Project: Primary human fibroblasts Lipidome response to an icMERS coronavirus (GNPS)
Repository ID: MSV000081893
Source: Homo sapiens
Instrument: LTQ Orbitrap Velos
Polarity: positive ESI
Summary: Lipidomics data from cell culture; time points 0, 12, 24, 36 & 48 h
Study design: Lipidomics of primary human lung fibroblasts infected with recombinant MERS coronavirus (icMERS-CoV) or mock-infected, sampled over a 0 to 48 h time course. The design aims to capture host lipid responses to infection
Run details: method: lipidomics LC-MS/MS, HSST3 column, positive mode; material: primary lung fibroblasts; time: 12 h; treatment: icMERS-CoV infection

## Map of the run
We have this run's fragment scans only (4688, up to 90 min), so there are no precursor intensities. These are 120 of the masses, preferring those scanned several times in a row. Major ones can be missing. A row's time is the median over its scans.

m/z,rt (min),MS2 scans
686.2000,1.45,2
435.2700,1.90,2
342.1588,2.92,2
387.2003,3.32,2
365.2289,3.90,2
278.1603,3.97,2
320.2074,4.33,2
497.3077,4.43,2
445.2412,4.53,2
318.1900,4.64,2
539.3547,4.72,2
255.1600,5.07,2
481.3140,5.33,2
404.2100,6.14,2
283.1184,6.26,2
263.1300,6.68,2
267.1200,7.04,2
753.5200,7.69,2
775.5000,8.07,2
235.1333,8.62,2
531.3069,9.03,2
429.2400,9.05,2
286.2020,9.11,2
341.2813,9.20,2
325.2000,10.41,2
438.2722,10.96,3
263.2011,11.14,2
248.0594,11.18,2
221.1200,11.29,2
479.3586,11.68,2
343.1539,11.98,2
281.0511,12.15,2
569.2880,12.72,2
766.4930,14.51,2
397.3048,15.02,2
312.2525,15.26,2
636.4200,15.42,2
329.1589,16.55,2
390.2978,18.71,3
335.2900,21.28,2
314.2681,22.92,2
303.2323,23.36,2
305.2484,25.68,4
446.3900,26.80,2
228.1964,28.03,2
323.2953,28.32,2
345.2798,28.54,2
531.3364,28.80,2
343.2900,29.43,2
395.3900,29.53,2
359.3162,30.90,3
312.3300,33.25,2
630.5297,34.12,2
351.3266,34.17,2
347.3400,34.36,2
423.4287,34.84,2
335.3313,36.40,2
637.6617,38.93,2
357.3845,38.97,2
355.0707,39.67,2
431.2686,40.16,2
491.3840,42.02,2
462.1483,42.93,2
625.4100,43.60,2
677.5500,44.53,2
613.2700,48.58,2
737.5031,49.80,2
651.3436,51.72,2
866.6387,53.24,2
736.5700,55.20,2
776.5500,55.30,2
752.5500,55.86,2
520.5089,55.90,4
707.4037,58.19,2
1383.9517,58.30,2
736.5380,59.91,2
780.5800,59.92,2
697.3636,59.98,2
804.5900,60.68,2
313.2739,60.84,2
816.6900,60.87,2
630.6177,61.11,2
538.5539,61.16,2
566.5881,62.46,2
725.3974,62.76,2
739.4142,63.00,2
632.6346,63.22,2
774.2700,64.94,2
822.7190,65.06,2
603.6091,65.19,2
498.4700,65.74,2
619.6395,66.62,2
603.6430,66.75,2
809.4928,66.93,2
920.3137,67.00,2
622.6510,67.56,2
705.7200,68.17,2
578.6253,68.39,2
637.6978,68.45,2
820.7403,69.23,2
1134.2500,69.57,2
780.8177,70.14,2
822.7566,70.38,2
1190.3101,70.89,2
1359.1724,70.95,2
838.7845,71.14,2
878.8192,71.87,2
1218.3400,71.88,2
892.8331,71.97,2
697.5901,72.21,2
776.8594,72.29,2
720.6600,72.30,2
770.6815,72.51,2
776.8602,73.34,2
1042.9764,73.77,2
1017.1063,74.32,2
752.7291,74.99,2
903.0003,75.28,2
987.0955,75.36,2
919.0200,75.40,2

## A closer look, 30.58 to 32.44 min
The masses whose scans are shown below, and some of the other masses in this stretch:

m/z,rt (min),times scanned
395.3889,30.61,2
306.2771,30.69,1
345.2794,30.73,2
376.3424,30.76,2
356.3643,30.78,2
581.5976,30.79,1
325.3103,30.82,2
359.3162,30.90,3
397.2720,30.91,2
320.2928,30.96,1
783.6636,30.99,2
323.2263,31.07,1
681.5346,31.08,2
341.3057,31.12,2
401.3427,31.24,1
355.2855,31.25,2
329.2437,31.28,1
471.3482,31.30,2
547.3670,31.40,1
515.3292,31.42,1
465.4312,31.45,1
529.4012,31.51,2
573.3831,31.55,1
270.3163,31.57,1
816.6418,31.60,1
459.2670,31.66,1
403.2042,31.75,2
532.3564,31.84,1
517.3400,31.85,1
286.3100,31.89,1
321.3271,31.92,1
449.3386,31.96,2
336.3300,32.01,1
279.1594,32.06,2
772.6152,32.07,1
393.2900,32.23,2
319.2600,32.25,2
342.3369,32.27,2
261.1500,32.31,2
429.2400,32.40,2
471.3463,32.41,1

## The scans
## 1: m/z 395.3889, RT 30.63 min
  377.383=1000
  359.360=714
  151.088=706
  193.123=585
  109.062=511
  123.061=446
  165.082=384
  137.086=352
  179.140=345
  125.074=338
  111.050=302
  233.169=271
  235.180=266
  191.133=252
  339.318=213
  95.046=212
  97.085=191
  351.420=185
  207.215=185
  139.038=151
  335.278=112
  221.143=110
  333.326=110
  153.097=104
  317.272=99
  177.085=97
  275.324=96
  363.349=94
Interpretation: Ion formula C26H51O2+; adduct and structure open. A better scan would help confirm this. Much of the strong signal is not assigned to this ion.

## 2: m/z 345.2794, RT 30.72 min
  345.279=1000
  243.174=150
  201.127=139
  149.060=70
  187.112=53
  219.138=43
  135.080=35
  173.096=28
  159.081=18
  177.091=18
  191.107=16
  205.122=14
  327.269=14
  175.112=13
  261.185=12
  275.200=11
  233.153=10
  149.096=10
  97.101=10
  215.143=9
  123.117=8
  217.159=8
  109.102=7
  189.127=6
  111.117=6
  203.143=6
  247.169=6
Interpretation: Assigned ions: 243.174 C17H23O+, 201.127 C14H17O+, 187.112 C13H15O+, 149.060 C9H9O2+. Ion formula C23H37O2+; adduct and structure open.

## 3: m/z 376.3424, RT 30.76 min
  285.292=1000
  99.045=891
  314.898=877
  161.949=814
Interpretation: Tentative composition C21H46NO4+. This ion alone may not settle the call.

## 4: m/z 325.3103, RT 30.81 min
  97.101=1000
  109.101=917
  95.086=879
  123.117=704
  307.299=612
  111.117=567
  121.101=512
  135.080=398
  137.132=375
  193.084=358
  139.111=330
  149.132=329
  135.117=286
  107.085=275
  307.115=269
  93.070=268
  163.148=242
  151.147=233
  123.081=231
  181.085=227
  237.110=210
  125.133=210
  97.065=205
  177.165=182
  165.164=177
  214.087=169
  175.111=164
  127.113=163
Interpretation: Fragment formulas: 123.117 C9H15+, 109.101 C8H13+, 97.101 C7H13+, 95.086 C7H11+. Likely formula C21H40O2 ([M+H]+, ion C21H41O2+).

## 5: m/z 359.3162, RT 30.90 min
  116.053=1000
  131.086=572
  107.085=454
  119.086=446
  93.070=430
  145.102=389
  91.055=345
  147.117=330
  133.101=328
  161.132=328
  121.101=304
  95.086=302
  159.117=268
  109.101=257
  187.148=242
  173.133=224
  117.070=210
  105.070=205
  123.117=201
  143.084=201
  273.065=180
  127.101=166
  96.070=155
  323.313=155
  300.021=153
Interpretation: Ion formula C21H43O4+; adduct and structure open. A better scan would help confirm this.

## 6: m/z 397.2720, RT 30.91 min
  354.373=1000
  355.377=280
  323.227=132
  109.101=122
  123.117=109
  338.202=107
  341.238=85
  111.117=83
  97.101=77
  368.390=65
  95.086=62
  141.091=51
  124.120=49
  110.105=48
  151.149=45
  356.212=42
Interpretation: Mass differences fit C3H9N to 338.202. By mass alone: 123.117 C9H15+, 111.117 C8H15+, 97.101 C7H13+, 95.086 C7H11+.

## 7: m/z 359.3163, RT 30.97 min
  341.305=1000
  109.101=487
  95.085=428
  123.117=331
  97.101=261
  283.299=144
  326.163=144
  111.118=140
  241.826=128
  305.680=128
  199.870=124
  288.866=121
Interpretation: Fragments: 341.305 C21H41O3+, 123.117 C9H15+, 109.101 C8H13+, 95.085 C7H11+. Probably MG 18:0, C21H42O4, as [M+H]+.

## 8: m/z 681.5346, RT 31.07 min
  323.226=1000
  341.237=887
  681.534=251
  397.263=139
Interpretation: Tentative formulas, best first: C37H79O6P2+, score 0.50; C39H74N2O5P+, score 0.17. The first would be C37H78O6P2 as [M+H]+.

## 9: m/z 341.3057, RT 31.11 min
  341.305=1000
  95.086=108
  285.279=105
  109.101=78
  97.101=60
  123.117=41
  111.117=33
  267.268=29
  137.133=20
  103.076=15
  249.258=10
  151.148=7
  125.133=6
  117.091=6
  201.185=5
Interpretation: Assigned product ions: 285.279 C18H37O2+, 109.101 C8H13+, 95.086 C7H11+. Probably MG 18:0, C21H42O4, as [M+H-H2O]+.

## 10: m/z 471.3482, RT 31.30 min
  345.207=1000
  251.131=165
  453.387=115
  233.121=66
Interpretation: Likely formula C30H46O4 ([M+H]+, ion C30H47O4+). A better scan would help confirm this.

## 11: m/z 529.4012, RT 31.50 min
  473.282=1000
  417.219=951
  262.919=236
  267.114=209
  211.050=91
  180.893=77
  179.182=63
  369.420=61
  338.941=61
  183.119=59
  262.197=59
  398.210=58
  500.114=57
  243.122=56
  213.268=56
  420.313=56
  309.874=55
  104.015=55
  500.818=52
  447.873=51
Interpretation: Ion formula C32H53N2O4+; adduct and structure open. This ion alone may not settle the call. Much of the strong signal is not assigned to this ion.

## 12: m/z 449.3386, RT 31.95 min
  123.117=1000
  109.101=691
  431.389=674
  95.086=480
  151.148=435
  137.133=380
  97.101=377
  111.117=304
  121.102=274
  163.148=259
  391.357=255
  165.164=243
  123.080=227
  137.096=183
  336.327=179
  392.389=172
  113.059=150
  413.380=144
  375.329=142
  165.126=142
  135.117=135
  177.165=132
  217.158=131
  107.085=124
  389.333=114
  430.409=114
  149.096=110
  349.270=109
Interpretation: By mass alone: 121.102 C9H13+, 111.117 C8H15+, 97.101 C7H13+, 95.086 C7H11+.

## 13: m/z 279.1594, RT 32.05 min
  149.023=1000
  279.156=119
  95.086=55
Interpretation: Peaks explained: 149.023 C8H5O3+, 95.086 C7H11+. Formula C16H22O4, ion [M+H]+. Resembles Dibutyl phthalate (C(=O)(OCCCC)c1ccccc1C(=O)OCCCC) but not peak for peak; possibly an isomer. Belongs to Benzenoids / Benzene and substituted derivatives.

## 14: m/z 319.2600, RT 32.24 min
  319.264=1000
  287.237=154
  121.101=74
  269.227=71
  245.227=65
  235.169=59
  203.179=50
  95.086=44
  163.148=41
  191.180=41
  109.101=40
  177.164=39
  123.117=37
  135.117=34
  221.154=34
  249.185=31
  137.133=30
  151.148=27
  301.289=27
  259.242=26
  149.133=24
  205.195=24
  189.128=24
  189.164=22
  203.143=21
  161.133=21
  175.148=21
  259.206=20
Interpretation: Losses: CH4O (methanol) to 287.237. C21H34O2, seen as [M+H]+: FA 20:4 methyl ester. Double-bond position and branching are not determined. Class: fatty acid ester.

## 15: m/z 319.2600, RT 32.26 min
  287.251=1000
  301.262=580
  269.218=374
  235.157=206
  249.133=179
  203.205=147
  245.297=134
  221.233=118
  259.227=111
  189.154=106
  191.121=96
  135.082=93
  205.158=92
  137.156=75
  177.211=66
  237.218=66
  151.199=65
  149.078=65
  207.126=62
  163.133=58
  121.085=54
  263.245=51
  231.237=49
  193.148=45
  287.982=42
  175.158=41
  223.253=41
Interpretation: By mass alone: 163.133 C8H19O3+, 121.085 C5H13O3+.

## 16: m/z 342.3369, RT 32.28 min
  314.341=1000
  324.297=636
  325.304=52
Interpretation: Tentative composition C21H44NO2+.

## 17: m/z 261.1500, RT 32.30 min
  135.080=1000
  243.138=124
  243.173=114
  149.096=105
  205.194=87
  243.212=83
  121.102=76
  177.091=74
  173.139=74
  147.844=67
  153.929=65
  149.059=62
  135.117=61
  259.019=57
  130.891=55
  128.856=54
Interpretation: Fragment formulas: 243.138 C16H19O2+, 177.091 C11H13O2+, 149.096 C10H13O+, 149.059 C9H9O2+, 135.080 C9H11O+, 121.102 C9H13+. Ion formula C16H21O3+; adduct and structure open.

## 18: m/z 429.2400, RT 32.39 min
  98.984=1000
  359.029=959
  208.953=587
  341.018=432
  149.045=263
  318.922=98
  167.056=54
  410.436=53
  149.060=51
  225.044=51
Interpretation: Reads as siloxane background ion.

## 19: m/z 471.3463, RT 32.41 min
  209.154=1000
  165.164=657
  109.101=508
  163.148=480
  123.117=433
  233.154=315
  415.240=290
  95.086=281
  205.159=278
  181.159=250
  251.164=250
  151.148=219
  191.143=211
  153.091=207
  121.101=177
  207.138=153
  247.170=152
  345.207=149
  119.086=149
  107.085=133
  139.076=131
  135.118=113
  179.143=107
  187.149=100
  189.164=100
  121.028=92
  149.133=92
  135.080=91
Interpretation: Fragments: 209.154 C13H21O2+, 165.164 C12H21+. Likely formula C30H46O4 ([M+H]+, ion C30H47O4+).

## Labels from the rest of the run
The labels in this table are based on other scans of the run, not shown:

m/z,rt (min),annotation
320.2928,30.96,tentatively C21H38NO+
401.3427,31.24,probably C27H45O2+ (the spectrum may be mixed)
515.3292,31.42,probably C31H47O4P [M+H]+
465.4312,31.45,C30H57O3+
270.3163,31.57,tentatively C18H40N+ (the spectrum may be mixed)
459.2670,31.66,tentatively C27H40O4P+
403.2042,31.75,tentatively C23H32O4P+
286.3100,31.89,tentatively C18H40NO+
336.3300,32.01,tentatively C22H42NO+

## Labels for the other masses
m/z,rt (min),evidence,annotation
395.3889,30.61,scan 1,probably C26H51O2+ (the spectrum may be mixed)
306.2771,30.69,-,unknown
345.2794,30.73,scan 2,C23H37O2+
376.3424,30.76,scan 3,tentatively C21H46NO4+
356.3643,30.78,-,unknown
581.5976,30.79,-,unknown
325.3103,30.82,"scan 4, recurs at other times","probably C21H40O2 [M+H]+ (perhaps background, or a peak's tail)"
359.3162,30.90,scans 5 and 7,"likely MG 18:0, C21H42O4 [M+H]+"
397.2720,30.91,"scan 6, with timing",probably [M+K]+ of the molecule that gives 359.3162 (likely MG 18:0)
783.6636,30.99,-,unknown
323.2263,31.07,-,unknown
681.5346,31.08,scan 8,unknown
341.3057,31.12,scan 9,"likely MG 18:0, C21H42O4 [M+H-H2O]+"
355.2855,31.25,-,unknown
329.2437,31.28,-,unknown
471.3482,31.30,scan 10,probably C30H46O4 [M+H]+
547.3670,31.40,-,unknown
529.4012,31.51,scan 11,probably C32H53N2O4+ (the spectrum may be mixed)
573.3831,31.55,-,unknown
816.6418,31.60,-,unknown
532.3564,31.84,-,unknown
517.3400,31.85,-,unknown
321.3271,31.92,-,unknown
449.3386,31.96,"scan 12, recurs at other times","unknown (perhaps background, or a peak's tail)"
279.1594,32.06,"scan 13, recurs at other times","tentatively Dibutyl phthalate or an isomer, C16H22O4 [M+H]+, usually a lab contaminant (perhaps background, or a peak's tail)"
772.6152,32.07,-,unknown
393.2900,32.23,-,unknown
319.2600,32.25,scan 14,"putatively FA 20:4 methyl ester, C21H34O2 [M+H]+"
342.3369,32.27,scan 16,tentatively C21H44NO2+
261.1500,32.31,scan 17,C16H21O3+
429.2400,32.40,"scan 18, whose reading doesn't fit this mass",unknown
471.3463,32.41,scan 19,probably C30H46O4 [M+H]+

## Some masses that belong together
- At 30.90 min, 2 masses probably come from one molecule, likely MG 18:0 (C21H42O4): 359.3162 [M+H]+ and 397.2720 [M+K]+.